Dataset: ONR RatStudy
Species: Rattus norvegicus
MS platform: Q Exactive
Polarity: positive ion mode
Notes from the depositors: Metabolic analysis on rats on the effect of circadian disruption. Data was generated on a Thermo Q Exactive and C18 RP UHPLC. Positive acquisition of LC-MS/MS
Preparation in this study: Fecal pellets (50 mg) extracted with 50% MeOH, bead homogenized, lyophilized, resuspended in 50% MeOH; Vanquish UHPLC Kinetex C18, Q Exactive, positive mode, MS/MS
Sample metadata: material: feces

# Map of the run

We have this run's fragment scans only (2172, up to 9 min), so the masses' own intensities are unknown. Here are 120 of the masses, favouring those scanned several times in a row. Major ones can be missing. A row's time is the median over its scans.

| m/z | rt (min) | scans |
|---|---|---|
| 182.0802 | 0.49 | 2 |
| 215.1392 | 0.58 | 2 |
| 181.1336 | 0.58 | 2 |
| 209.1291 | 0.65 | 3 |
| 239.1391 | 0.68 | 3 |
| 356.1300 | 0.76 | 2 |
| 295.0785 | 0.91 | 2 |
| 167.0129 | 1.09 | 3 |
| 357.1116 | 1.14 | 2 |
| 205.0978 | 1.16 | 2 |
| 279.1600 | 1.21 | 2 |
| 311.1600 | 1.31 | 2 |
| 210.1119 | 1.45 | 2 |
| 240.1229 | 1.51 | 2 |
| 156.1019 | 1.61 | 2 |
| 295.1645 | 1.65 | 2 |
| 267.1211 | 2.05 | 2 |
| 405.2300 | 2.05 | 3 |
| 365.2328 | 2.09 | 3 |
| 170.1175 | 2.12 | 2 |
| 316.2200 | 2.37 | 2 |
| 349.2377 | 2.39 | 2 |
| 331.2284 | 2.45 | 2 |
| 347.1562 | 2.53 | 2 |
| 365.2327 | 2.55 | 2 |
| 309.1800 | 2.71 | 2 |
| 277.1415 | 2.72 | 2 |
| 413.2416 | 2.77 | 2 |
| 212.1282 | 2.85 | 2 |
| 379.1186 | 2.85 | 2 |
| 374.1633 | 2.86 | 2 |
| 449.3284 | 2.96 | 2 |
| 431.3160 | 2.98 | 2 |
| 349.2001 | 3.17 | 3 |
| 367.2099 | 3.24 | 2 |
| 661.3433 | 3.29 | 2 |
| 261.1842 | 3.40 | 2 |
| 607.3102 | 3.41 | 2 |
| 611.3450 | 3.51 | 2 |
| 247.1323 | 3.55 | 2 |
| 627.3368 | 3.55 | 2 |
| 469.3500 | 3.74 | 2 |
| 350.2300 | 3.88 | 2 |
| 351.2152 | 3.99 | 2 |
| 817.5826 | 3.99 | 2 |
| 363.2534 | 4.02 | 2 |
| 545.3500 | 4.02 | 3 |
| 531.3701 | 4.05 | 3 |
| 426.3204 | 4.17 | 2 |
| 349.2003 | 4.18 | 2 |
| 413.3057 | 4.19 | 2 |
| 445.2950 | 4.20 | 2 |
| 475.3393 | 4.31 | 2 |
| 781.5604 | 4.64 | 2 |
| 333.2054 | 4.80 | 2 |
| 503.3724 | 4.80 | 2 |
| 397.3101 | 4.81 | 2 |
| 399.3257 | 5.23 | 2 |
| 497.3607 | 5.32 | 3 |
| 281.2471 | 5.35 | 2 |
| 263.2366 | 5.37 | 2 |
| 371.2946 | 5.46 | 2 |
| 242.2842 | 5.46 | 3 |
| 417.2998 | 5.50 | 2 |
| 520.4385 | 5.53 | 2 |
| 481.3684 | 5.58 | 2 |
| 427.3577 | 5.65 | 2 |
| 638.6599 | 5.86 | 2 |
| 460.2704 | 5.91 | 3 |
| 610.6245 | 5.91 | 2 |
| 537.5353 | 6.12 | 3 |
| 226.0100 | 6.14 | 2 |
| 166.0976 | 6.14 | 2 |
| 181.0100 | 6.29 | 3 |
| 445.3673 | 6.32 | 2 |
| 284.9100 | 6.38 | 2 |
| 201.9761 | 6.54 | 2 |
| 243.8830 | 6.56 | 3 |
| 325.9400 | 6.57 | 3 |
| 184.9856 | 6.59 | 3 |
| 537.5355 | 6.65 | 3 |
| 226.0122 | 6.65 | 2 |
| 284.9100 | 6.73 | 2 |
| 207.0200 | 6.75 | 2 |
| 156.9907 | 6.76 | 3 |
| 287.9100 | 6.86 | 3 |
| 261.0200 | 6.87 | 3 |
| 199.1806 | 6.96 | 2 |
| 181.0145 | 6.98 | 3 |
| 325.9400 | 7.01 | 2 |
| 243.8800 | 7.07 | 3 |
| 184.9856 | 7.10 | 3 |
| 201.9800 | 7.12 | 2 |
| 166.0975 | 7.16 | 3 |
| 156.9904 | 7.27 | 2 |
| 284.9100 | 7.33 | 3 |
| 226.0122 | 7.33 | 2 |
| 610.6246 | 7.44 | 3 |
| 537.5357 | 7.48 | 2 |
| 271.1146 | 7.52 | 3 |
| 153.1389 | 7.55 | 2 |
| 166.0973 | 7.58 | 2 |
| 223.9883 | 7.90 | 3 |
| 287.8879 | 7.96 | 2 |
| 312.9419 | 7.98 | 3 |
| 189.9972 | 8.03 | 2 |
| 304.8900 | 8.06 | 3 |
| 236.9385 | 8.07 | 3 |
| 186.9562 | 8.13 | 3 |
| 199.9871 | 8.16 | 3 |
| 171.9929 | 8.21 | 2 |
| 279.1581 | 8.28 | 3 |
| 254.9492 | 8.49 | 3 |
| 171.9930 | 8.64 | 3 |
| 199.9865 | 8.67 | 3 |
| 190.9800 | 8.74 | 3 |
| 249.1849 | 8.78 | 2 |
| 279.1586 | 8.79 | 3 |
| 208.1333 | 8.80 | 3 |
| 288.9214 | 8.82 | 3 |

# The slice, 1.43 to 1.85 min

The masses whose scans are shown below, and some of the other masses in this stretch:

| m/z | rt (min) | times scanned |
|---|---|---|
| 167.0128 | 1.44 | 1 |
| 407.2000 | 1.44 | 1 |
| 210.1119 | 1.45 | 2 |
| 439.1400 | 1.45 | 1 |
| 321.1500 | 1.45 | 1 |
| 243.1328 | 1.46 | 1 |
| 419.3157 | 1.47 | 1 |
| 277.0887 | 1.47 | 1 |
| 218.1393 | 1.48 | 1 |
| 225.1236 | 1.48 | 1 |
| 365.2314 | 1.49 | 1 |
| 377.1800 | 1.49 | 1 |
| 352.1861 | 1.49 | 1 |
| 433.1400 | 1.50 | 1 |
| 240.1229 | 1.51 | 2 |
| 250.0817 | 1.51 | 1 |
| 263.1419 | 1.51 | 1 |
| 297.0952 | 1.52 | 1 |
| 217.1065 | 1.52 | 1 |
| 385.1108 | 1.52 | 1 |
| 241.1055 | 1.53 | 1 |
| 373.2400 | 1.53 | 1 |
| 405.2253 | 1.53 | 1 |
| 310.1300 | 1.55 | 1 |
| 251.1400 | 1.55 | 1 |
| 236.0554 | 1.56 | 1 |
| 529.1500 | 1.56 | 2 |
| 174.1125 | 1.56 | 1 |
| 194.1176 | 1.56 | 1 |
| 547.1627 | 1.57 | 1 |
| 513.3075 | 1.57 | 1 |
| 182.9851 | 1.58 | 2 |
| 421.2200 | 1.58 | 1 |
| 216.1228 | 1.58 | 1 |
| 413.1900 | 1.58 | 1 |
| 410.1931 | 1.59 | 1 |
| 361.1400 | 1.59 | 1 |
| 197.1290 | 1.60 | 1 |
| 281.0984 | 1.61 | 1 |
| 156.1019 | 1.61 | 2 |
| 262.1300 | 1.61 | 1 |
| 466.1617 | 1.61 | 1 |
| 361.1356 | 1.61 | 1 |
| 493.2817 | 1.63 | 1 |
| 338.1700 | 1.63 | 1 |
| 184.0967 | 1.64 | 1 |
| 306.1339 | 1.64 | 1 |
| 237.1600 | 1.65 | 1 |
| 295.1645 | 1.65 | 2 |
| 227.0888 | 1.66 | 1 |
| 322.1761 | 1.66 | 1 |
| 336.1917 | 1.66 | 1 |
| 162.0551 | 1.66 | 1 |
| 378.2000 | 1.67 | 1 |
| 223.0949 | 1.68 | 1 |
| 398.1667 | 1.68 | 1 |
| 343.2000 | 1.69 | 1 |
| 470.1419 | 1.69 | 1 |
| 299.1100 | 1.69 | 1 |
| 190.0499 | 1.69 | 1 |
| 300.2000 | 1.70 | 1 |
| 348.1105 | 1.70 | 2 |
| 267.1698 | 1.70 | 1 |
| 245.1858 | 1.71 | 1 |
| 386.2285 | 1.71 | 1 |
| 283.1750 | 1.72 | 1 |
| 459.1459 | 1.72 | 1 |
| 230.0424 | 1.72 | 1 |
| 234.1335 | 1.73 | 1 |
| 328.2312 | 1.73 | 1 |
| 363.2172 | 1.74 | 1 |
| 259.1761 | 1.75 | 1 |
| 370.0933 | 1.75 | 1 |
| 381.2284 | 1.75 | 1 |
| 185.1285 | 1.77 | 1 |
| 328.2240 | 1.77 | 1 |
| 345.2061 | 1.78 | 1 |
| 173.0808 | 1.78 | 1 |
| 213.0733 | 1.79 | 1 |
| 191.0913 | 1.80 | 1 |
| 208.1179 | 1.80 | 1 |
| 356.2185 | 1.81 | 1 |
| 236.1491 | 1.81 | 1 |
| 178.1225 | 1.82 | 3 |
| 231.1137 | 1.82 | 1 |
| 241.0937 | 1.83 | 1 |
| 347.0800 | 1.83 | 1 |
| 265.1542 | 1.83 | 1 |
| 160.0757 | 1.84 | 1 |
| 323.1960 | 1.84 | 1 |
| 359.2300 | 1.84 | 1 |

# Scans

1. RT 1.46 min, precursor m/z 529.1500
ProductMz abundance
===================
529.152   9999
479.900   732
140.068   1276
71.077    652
Best ion formula, uncertain: C24H29N6O2S3+. This scan alone may not settle the call.

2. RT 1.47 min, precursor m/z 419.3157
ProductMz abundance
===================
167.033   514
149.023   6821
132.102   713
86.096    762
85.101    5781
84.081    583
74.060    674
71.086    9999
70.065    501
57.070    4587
Ion C26H43O4+, likely [M+H]+ of C26H42O4; structure open. Confidence 0.95. Likely class: Benzene and substituted derivatives.
Assigned peaks: 57.070 = C4H9+; 71.086 = C5H11+; 85.101 = C6H13+; 149.023 = C8H5O3+; 167.033 = C8H7O4+

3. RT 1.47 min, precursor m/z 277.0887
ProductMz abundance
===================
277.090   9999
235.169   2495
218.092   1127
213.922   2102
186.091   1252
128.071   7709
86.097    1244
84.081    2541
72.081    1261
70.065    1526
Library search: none. No formula scored well. By mass alone: 86.097 C5H12N+, 72.081 C4H10N+, 70.065 C4H8N+.

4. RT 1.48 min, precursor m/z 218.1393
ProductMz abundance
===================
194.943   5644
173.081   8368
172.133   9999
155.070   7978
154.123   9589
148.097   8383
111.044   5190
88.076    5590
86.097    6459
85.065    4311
The ion is C10H20NO4+. Confidence 1.00. Likely class: Carboxylic acids and derivatives.
Assigned peaks: 85.065 = C5H9O+; 86.097 = C5H12N+; 88.076 = C4H10NO+; 111.044 = C6H7O2+; 148.097 = C6H14NO3+ loss of C4H6O; 154.123 = C9H16NO+ loss of CH2O2 + H2O; 155.070 = C8H11O3+; 172.133 = C9H18NO2+ loss of CH2O2; 173.081 = C8H13O4+ loss of C2H7N

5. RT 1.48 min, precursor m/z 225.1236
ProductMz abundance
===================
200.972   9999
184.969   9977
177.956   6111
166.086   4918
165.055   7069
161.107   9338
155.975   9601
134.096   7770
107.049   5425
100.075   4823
Best ion formula, uncertain: C11H17N2O3+. Confidence 0.59.
Assigned peaks: 100.075 = C5H10NO+; 107.049 = C7H7O+; 134.096 = C9H12N+ loss of C2H5NO3; 161.107 = C10H13N2+ loss of CH2O2 + H2O; 165.055 = C9H9O3+ loss of C2H8N2; 166.086 = C9H12NO2+ loss of C2H5NO

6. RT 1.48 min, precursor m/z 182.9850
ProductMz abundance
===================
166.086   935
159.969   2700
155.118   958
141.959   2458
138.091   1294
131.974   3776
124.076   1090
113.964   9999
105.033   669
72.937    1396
Reads as inorganic or metal-containing ion. Confidence 0.80.

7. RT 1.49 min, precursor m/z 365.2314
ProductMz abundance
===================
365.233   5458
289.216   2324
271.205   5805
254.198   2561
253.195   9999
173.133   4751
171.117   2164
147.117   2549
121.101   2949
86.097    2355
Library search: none. No formula scored well. By mass alone: 173.133 C13H17+, 171.117 C13H15+, 147.117 C11H15+, 86.097 C5H12N+.

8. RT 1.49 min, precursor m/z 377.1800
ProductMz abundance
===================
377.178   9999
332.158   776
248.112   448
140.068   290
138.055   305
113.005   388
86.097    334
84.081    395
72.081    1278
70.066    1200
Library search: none. No formula scored well. Mass differences fit CH3NO to 332.158. By mass alone: 86.097 C5H12N+, 84.081 C5H10N+, 72.081 C4H10N+, 70.066 C4H8N+.

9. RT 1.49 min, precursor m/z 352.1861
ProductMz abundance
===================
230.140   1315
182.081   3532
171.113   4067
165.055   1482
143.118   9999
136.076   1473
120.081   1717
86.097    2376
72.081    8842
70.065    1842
Ion C17H26N3O5+, likely [M+H]+ of C17H25N3O5; structure open. Confidence 0.96. Likely class: Polypeptides.
Assigned peaks: 70.065 = C4H8N+; 72.081 = C4H10N+; 86.097 = C5H12N+; 120.081 = C8H10N+; 136.076 = C8H10NO+; 143.118 = C7H15N2O+; 165.055 = C9H9O3+; 171.113 = C8H15N2O2+; 182.081 = C9H12NO3+; 230.140 = C11H20NO4+
Possible structures for C17H25N3O5 [M+H]+ (probability): 0.51 Ala-Val-Tyr, CC(N)C(=O)NC(C(=O)NC(Cc1ccc(O)cc1)C(=O)O)C(C)C; 0.10 Val-Ala-Tyr, CC(NC(=O)C(N)C(C)C)C(=O)NC(Cc1ccc(O)cc1)C(=O)O; 0.08 Gly-Leu-Tyr, CC(C)CC(NC(=O)CN)C(=O)NC(Cc1ccc(O)cc1)C(=O)O; 0.31 not listed

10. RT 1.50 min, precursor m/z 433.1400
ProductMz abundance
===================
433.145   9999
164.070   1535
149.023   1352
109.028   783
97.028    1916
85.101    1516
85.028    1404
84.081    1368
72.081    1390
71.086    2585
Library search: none. Formula candidates: C24H21N2O6+ 0.10. By mass alone: 85.101 C6H13+, 85.028 C4H5O2+, 84.081 C5H10N+, 72.081 C4H10N+, 71.086 C5H11+.

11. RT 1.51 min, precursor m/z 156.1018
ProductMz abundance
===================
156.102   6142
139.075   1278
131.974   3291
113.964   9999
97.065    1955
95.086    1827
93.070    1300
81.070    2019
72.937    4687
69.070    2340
The ion is C8H14NO2+.

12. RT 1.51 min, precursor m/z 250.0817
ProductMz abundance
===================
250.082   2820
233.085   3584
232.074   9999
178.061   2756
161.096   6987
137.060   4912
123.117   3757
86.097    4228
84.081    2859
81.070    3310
The ion is C11H12N3O4+.

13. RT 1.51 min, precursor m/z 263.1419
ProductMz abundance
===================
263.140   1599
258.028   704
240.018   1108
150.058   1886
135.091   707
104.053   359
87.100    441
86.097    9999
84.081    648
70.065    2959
Ion C11H23N2O3S+, likely [M+H]+ of C11H22N2O3S; structure open. Confidence 0.91. Likely class: Carboxylic acids and derivatives.
Assigned peaks: 70.065 = C4H8N+; 84.081 = C5H10N+; 86.097 = C5H12N+; 135.091 = C8H11N2+; 150.058 = C5H12NO2S+; 263.140 = C11H23N2O3S+ precursor
Possible structures for C11H22N2O3S [M+H]+ (probability): 0.17 Leu-met, CSCCC(NC(=O)C(N)CC(C)C)C(=O)O; 0.07 H-Ile-Met-OH, CCC(C)C(N)C(=O)NC(CCSC)C(=O)O; 0.76 not listed

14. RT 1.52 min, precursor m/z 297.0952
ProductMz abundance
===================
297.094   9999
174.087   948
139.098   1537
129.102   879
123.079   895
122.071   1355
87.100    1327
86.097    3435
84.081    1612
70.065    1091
Reads as inorganic or metal-containing ion. This scan alone may not settle the call. Confidence 0.50.

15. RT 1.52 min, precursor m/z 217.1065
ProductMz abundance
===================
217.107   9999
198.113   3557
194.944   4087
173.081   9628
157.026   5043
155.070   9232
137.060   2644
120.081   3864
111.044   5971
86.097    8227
Best ion formula, uncertain: C9H14N4NaO+.

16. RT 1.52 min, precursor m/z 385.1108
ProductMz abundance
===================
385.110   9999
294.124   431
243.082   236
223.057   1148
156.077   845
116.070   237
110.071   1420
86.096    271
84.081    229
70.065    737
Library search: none. No formula scored well. Mass differences fit C6H10O5 to 223.057. By mass alone: 116.070 C5H10NO2+, 86.096 C5H12N+, 84.081 C5H10N+, 70.065 C4H8N+.

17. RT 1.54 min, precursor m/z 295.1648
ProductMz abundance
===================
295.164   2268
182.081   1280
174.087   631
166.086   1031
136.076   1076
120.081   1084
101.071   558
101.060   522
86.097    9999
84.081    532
Ion C15H23N2O4+, likely [M+H]+ of C15H22N2O4; structure open. Confidence 0.95. Likely class: Carboxylic acids and derivatives.
Assigned peaks: 84.081 = C5H10N+; 86.097 = C5H12N+; 101.060 = C5H9O2+; 101.071 = C4H9N2O+; 120.081 = C8H10N+; 136.076 = C8H10NO+; 166.086 = C9H12NO2+; 182.081 = C9H12NO3+; 295.164 = C15H23N2O4+ precursor
Possible structures for C15H22N2O4 [M+H]+ (probability): 0.27 Ile-Tyr, CCC(C)C(N)C(=O)NC(Cc1ccc(O)cc1)C(=O)O; 0.11 H-Leu-Tyr-OH, CC(C)CC(N)C(=O)NC(Cc1ccc(O)cc1)C(=O)O; 0.62 not listed

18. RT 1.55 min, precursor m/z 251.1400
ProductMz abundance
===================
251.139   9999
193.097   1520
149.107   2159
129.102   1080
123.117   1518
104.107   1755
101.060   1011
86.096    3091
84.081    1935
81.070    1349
Ion C13H19N2O3+, likely [M+H]+ of C13H18N2O3; structure open. Confidence 0.70.
Assigned peaks: 81.070 = C6H9+; 84.081 = C5H10N+; 86.096 = C5H12N+; 101.060 = C5H9O2+; 104.107 = C5H14NO+; 123.117 = C9H15+; 129.102 = C6H13N2O+; 149.107 = C9H13N2+; 193.097 = C10H13N2O2+ loss of C3H6O; 251.139 = C13H19N2O3+ precursor

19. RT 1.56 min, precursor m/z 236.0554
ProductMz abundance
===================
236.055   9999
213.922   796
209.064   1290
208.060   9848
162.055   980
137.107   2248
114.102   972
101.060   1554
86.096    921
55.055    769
Ion C11H10NO5+, likely [M+H]+ of C11H9NO5; structure open. Confidence 0.86.
Assigned peaks: 162.055 = C9H8NO2+ loss of C2H2O3; 208.060 = C10H10NO4+ loss of CO; 236.055 = C11H10NO5+ precursor

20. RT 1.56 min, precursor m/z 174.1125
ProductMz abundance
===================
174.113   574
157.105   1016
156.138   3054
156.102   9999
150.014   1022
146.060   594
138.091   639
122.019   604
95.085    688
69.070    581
Ion C8H16NO3+, likely [M+H]+ of C8H15NO3; structure open. Confidence 0.74.
Assigned peaks: 69.070 = C5H9+; 95.085 = C7H11+ loss of CH5NO3; 138.091 = C8H12NO+ loss of 2 H2O; 156.102 = C8H14NO2+ loss of H2O; 174.113 = C8H16NO3+ precursor

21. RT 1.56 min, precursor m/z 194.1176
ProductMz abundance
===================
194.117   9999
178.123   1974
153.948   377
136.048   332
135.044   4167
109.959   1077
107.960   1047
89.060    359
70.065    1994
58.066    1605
Ion C11H16NO2+, likely [M+H]+ of C11H15NO2; structure open. Confidence 0.84.
Assigned peaks: 58.066 = C3H8N+; 70.065 = C4H8N+; 135.044 = C8H7O2+ loss of C3H9N; 194.117 = C11H16NO2+ precursor

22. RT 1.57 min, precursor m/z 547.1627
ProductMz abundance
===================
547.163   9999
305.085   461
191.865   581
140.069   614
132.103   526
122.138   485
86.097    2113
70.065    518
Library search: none. No formula scored well. By mass alone: 132.103 C6H14NO2+, 86.097 C5H12N+, 70.065 C4H8N+.

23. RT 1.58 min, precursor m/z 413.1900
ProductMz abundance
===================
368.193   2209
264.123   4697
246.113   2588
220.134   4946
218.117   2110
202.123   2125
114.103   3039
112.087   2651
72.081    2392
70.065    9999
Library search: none. No formula scored well. By mass alone: 72.081 C4H10N+, 70.065 C4H8N+.

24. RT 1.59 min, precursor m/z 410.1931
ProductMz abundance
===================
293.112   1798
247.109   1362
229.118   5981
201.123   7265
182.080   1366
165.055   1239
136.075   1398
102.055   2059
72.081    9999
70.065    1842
Ion C19H28N3O7+, likely [M+H]+ of C19H27N3O7; structure open. Confidence 0.97. Likely class: Polypeptides.
Assigned peaks: 70.065 = C4H8N+; 72.081 = C4H10N+; 102.055 = C4H8NO2+; 136.075 = C8H10NO+; 165.055 = C9H9O3+; 182.080 = C9H12NO3+; 201.123 = C9H17N2O3+; 229.118 = C10H17N2O4+; 247.109 = C13H15N2O3+; 293.112 = C14H17N2O5+
Possible structures for C19H27N3O7 [M+H]+ (probability): 0.48 Val-Glu-Tyr, CC(C)C(N)C(=O)NC(CCC(=O)O)C(=O)NC(Cc1ccc(O)cc1)C(=O)O; 0.08 Glu-Val-Tyr, CC(C)C(NC(=O)C(N)CCC(=O)O)C(=O)NC(Cc1ccc(O)cc1)C(=O)O; 0.44 not listed

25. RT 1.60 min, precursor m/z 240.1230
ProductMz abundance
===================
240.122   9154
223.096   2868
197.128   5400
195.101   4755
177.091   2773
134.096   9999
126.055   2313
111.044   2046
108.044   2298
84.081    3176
Best ion formula, uncertain: C12H18NO4+. This scan alone may not settle the call. Confidence 0.79.
Assigned peaks: 84.081 = C5H10N+; 108.044 = C6H6NO+; 111.044 = C6H7O2+; 126.055 = C6H8NO2+; 134.096 = C9H12N+; 177.091 = C11H13O2+ loss of CH5NO2; 195.101 = C11H15O3+ loss of CH3NO; 223.096 = C12H15O4+ loss of NH3; 240.122 = C12H18NO4+ precursor

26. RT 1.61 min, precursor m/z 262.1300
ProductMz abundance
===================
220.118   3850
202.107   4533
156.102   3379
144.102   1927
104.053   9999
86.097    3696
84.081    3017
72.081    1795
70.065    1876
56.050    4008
The ion is C11H20NO6+. Confidence 0.99. Likely class: Carboxylic acids and derivatives.
Assigned peaks: 56.050 = C3H6N+; 70.065 = C4H8N+; 72.081 = C4H10N+; 84.081 = C5H10N+; 86.097 = C5H12N+; 144.102 = C7H14NO2+; 156.102 = C8H14NO2+; 202.107 = C9H16NO4+ loss of C2H4O2; 220.118 = C9H18NO5+ loss of C2H2O

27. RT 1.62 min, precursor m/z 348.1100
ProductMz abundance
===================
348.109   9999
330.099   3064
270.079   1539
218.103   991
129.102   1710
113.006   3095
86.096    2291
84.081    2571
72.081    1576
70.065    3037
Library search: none. No formula scored well. Mass differences fit H2O to 330.099. By mass alone: 86.096 C5H12N+, 84.081 C5H10N+, 72.081 C4H10N+, 70.065 C4H8N+.

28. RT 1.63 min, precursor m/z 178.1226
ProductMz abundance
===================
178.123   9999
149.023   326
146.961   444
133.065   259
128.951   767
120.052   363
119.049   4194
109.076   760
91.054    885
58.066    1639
[M]+ of C11H16NO; best candidate, uncertain: trimethyl(phenacyl)azanium, C[N+](C)(C)CC(=O)c1ccccc1. Confidence 0.61.
Assigned peaks: 58.066 = C3H8N+; 91.054 = C7H7+ loss of C4H9NO; 119.049 = C8H7O+ loss of C3H9N; 133.065 = C9H9O+ loss of C2H7N; 178.123 = C11H16NO+ precursor
Possible structures for C11H16NO [M]+ (probability): 0.61 trimethyl(phenacyl)azanium, C[N+](C)(C)CC(=O)c1ccccc1; 0.39 not listed

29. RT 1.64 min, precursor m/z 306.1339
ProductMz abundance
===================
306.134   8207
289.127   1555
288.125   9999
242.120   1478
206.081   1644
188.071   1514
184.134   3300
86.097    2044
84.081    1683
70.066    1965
Best ion formula, uncertain: C16H20NO5+. This scan alone may not settle the call. Confidence 0.72.
Assigned peaks: 70.066 = C4H8N+; 84.081 = C5H10N+; 86.097 = C5H12N+; 188.071 = C11H10NO2+; 206.081 = C11H12NO3+; 288.125 = C16H18NO4+ loss of H2O; 306.134 = C16H20NO5+ precursor

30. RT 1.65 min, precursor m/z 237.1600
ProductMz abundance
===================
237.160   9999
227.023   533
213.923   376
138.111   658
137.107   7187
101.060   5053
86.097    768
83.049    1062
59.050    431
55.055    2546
The ion is C13H21N2O2+. Confidence 0.98.
Assigned peaks: 55.055 = C4H7+; 59.050 = C3H7O+; 83.049 = C5H7O+; 86.097 = C5H12N+; 101.060 = C5H9O2+; 137.107 = C8H13N2+; 237.160 = C13H21N2O2+ precursor

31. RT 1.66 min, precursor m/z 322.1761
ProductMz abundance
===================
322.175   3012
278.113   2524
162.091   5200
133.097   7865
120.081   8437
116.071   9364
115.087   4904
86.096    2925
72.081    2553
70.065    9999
Ion C16H24N3O4+, likely [M+H]+ of C16H23N3O4; structure open. Confidence 0.99. Likely class: Carboxylic acids and derivatives.
Assigned peaks: 70.065 = C4H8N+; 72.081 = C4H10N+; 86.096 = C5H12N+; 115.087 = C5H11N2O+; 116.071 = C5H10NO2+; 120.081 = C8H10N+; 133.097 = C5H13N2O2+; 162.091 = C10H12NO+; 278.113 = C13H16N3O4+ loss of C3H8; 322.175 = C16H24N3O4+ precursor
Possible structures for C16H23N3O4 [M+H]+ (probability): 0.18 CC(=O)NC(Cc1ccccc1)C(=O)NC(CCCN)C(=O)O (in silico); 0.82 not listed

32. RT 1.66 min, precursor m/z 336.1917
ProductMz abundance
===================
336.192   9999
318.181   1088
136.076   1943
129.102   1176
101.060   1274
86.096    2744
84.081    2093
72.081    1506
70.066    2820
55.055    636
Best ion formula, uncertain: C17H26N3O4+. Confidence 0.81.
Assigned peaks: 55.055 = C4H7+; 70.066 = C4H8N+; 72.081 = C4H10N+; 84.081 = C5H10N+; 86.096 = C5H12N+; 101.060 = C5H9O2+; 129.102 = C6H13N2O+; 136.076 = C8H10NO+; 318.181 = C17H24N3O3+ loss of H2O; 336.192 = C17H26N3O4+ precursor

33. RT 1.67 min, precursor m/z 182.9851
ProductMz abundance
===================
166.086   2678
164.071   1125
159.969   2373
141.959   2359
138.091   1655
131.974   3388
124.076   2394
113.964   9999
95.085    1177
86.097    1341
Reads as inorganic or metal-containing ion. This scan alone may not settle the call. Confidence 0.78.

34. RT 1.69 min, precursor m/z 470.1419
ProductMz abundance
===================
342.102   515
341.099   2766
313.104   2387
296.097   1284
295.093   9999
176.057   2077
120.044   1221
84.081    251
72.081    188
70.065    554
Ion C20H20N7O7+, likely [M+H]+ of C20H19N7O7; structure open. Confidence 0.99. Likely class: Carboxylic acids and derivatives.
Assigned peaks: 70.065 = C4H8N+; 120.044 = C7H6NO+; 341.099 = C15H13N6O4+
Possible structures for C20H19N7O7 [M+H]+ (probability): 0.45 N=c1nc(O)c2nc(CN(C=O)c3ccc(C(=O)NC(CCC(=O)O)C(=O)O)cc3)cnc2[nH]1; 0.55 not listed

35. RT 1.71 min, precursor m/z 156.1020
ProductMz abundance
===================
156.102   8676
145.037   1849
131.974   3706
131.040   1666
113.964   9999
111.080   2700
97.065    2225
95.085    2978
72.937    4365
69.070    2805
Appears at about the same time as scan 20, and the two masses fit one molecule, C8H15NO3, as [M+H]+ there and [M+H-H2O]+ here. That would make the ion C8H14NO2+.

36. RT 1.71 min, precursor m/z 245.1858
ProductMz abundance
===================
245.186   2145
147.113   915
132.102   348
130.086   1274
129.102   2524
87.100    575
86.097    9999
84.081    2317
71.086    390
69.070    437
C12H24N2O3, [M+H]+: Leucylleucine or an isomer (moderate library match). CC(C)CC(NC(=O)C(N)CC(C)C)C(=O)O Could also be H-Leu-Ile-OH (CCC(C)C(NC(=O)C(N)CC(C)C)C(=O)O). Class: Organic acids and derivatives / Carboxylic acids and derivatives.
Assigned peaks: 86.097 = C5H12N+; 132.102 = C6H14NO2+; 147.113 = C6H15N2O2+ loss of C6H10O; 245.186 = C12H25N2O3+ precursor

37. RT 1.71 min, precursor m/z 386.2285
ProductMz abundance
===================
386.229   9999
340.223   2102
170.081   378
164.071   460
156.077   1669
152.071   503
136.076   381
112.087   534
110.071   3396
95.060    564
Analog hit: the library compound | CCCCCC(C)NC(Cc1cnc[nH]1)C(=O)O | [M+H]+ | delta +132.0423 | +C5H8O4. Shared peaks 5, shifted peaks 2. Likely C18H31N3O6, observed as [M+H]+. The formula is firmer than the structure.
Assigned peaks: 95.060 = C5H7N2+; 110.071 = C5H8N3+; 112.087 = C5H10N3+; 156.077 = C6H10N3O2+; 340.223 = C17H30N3O4+ loss of CH2O2; 386.229 = C18H32N3O6+ precursor

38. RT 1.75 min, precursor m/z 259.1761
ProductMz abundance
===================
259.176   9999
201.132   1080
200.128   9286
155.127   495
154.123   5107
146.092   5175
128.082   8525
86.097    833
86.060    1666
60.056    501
Ion C11H23N4O3+, likely [M+H]+ of C11H22N4O3; structure open. Confidence 0.96. Likely class: Carboxylic acids and derivatives.
Assigned peaks: 86.060 = C4H8NO+; 86.097 = C5H12N+; 128.082 = C5H10N3O+; 146.092 = C5H12N3O2+; 154.123 = C9H16NO+; 200.128 = C10H18NO3+ loss of CH5N3; 259.176 = C11H23N4O3+ precursor

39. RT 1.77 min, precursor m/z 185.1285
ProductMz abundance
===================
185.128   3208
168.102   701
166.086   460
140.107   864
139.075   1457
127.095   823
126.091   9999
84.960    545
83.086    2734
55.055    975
The ion is C9H17N2O2+. Confidence 0.94.
Assigned peaks: 55.055 = C4H7+; 83.086 = C6H11+; 126.091 = C7H12NO+ loss of C2H5NO; 139.075 = C8H11O2+ loss of CH6N2; 140.107 = C8H14NO+ loss of CH3NO; 168.102 = C9H14NO2+ loss of NH3; 185.128 = C9H17N2O2+ precursor

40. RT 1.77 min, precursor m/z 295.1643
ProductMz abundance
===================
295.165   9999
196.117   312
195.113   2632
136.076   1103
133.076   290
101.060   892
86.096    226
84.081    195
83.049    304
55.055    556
The ion is C15H23N2O4+. Confidence 1.00.
Assigned peaks: 55.055 = C4H7+; 83.049 = C5H7O+; 84.081 = C5H10N+; 86.096 = C5H12N+; 101.060 = C5H9O2+; 133.076 = C8H9N2+; 136.076 = C8H10NO+; 195.113 = C10H15N2O2+; 295.165 = C15H23N2O4+ precursor

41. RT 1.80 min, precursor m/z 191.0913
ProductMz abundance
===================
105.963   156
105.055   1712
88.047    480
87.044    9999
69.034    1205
Ion C8H15O5+, likely [M+H]+ of C8H14O5; structure open. Confidence 0.96.
Assigned peaks: 69.034 = C4H5O+; 87.044 = C4H7O2+; 105.055 = C4H9O3+ loss of C4H6O2
Possible structures for C8H14O5 [M+H]+ (probability): 0.26 CC(O)CC(=O)OC(C)CC(=O)O; 0.74 not listed

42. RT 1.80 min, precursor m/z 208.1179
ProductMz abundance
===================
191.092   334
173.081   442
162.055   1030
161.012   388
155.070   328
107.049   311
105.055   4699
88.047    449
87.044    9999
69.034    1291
Appears at about the same time as scan 41, and together they fit one molecule, C8H14O5, as [M+H]+ there and [M+NH4]+ here. That would make the ion C8H18NO5+.
Assigned peaks: 69.034 = C4H5O+; 87.044 = C4H7O2+; 105.055 = C4H9O3+; 173.081 = C8H13O4+ loss of H2O + NH3
Possible structures for C8H14O5 [M+NH4]+ (probability): 0.18 CC(O)CC(=O)OC(C)CC(=O)O; 0.03 4-hydroxybutanoyl 3-hydroxybutanoate, CC(O)CC(=O)OC(=O)CCCO; 0.79 not listed

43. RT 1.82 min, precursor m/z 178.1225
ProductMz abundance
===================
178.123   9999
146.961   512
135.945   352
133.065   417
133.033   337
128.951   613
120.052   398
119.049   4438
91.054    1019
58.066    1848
[M]+ of C11H16NO; best candidate, uncertain: trimethyl(phenacyl)azanium, C[N+](C)(C)CC(=O)c1ccccc1. Confidence 0.59.
Assigned peaks: 58.066 = C3H8N+; 91.054 = C7H7+ loss of C4H9NO; 119.049 = C8H7O+ loss of C3H9N; 133.065 = C9H9O+ loss of C2H7N; 178.123 = C11H16NO+ precursor
Possible structures for C11H16NO [M]+ (probability): 0.59 trimethyl(phenacyl)azanium, C[N+](C)(C)CC(=O)c1ccccc1; 0.41 not listed

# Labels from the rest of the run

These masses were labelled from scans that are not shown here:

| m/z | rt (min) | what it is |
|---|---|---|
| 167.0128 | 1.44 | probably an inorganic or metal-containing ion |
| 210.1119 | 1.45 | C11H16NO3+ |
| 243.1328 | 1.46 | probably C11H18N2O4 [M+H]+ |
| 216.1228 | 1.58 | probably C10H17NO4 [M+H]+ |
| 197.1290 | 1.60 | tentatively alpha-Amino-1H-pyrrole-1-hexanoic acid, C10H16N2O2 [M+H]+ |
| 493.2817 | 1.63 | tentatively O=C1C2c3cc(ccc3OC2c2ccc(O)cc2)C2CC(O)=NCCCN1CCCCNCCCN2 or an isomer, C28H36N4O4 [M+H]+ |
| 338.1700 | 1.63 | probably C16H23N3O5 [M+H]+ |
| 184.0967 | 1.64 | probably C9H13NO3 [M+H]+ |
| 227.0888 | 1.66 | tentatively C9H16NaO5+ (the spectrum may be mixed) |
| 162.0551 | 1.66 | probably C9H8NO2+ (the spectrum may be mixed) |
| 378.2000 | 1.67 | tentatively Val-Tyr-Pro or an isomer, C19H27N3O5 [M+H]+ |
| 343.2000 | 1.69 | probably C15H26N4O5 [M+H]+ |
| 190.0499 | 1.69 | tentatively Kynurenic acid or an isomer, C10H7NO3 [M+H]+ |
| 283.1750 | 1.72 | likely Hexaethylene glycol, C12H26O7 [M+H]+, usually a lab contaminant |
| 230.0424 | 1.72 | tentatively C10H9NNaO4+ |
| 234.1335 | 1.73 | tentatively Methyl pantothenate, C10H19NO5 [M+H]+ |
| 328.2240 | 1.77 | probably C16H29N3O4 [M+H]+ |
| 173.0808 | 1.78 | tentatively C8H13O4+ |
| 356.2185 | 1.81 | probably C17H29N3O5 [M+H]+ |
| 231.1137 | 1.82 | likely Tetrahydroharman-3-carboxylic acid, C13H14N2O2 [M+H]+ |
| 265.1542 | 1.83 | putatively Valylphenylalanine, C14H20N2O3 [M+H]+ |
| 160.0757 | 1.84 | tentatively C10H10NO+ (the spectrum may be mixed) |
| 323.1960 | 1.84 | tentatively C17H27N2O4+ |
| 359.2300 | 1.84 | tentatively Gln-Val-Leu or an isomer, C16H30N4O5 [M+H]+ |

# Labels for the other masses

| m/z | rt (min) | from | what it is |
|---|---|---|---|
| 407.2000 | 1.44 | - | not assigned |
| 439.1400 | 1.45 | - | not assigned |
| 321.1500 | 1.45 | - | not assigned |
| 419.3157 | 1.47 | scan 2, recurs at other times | probably C26H42O4 [M+H]+ (perhaps background, or a peak's tail) |
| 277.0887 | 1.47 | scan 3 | not assigned |
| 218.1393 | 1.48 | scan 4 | C10H20NO4+ |
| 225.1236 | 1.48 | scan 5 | tentatively C11H17N2O3+ |
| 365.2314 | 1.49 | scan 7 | not assigned |
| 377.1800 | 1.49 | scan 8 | not assigned |
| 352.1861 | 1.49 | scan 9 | probably C17H25N3O5 [M+H]+ |
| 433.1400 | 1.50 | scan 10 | not assigned |
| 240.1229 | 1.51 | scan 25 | tentatively C12H18NO4+ |
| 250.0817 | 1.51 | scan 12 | probably C11H12N3O4+ |
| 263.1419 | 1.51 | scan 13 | probably C11H22N2O3S [M+H]+ |
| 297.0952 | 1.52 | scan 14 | probably an inorganic or metal-containing ion |
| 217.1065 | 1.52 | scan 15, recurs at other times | tentatively C9H14N4NaO+ (perhaps background, or a peak's tail) |
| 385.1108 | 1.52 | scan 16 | not assigned |
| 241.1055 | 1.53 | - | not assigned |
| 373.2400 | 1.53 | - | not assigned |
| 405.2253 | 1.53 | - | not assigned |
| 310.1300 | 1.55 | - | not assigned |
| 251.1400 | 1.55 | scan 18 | probably C13H18N2O3 [M+H]+ |
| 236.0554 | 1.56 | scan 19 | probably C11H9NO5 [M+H]+ |
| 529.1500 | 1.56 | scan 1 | tentatively C24H29N6O2S3+ |
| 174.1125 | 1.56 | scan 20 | probably C8H15NO3 [M+H]+ |
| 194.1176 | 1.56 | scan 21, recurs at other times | probably C11H15NO2 [M+H]+ (perhaps background, or a peak's tail) |
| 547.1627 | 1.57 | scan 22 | not assigned |
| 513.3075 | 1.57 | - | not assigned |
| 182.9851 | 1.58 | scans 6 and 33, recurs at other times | probably an inorganic or metal-containing ion (perhaps background, or a peak's tail) |
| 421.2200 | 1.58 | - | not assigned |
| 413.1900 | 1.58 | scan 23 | not assigned |
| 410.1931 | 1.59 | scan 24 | probably C19H27N3O7 [M+H]+ |
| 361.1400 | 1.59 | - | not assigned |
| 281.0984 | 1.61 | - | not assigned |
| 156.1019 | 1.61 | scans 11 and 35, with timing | probably [M+H-H2O]+ of the molecule that gives 174.1125 (C8H15NO3) |
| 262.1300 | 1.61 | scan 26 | C11H20NO6+ |
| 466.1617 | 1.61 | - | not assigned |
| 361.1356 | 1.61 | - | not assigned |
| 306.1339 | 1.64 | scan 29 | tentatively C16H20NO5+ |
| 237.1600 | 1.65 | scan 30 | C13H21N2O2+ |
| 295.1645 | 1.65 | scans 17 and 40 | probably C15H22N2O4 [M+H]+ |
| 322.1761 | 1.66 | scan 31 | probably C16H23N3O4 [M+H]+ |
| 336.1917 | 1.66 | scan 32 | tentatively C17H26N3O4+ |
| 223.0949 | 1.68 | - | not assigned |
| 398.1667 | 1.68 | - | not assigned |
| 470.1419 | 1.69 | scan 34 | probably C20H19N7O7 [M+H]+ |
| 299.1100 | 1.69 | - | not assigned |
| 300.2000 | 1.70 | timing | probably [M+NH4]+ of the molecule that gives 283.1750 (likely Hexaethylene glycol), usually a lab contaminant |
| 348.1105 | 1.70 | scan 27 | not assigned |
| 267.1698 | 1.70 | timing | probably [M+Na]+ of the molecule that gives 245.1858 (tentatively Leucylleucine or an isomer) |
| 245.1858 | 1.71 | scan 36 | tentatively Leucylleucine or an isomer, C12H24N2O3 [M+H]+ |
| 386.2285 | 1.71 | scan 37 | probably C18H31N3O6 [M+H]+ |
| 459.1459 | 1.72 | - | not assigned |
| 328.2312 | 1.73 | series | probably a PEG-type polymer or detergent, one of a series with steps of C2H4O |
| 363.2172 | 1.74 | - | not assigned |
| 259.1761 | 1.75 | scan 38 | probably C11H22N4O3 [M+H]+ |
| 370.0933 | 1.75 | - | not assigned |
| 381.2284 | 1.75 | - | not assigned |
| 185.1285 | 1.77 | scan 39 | C9H17N2O2+ |
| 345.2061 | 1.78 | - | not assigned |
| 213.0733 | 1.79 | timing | probably [M+Na]+ of the molecule that gives 191.0913 (C8H14O5) |
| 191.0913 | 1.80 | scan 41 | probably C8H14O5 [M+H]+ |
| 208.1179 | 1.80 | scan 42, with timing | probably [M+NH4]+ of the molecule that gives 191.0913 (C8H14O5) |
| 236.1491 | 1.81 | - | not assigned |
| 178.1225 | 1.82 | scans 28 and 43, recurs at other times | tentatively trimethyl(phenacyl)azanium, C11H16NO [M]+ (perhaps background, or a peak's tail) |
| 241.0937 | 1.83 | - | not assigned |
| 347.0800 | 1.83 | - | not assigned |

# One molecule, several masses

- At 1.56 min, 2 masses probably come from one molecule, C8H15NO3: 174.1125 [M+H]+ and 156.1019 [M+H-H2O]+.
- At 1.71 min, 2 masses probably come from one molecule, tentatively Leucylleucine or an isomer (C12H24N2O3): 245.1858 [M+H]+ and 267.1698 [M+Na]+.
- At 1.72 min, 2 masses probably come from one molecule, likely Hexaethylene glycol (C12H26O7), usually a lab contaminant: 283.1750 [M+H]+ and 300.2000 [M+NH4]+.
- At 1.80 min, 3 masses probably come from one molecule, C8H14O5: 191.0913 [M+H]+, 213.0733 [M+Na]+ and 208.1179 [M+NH4]+.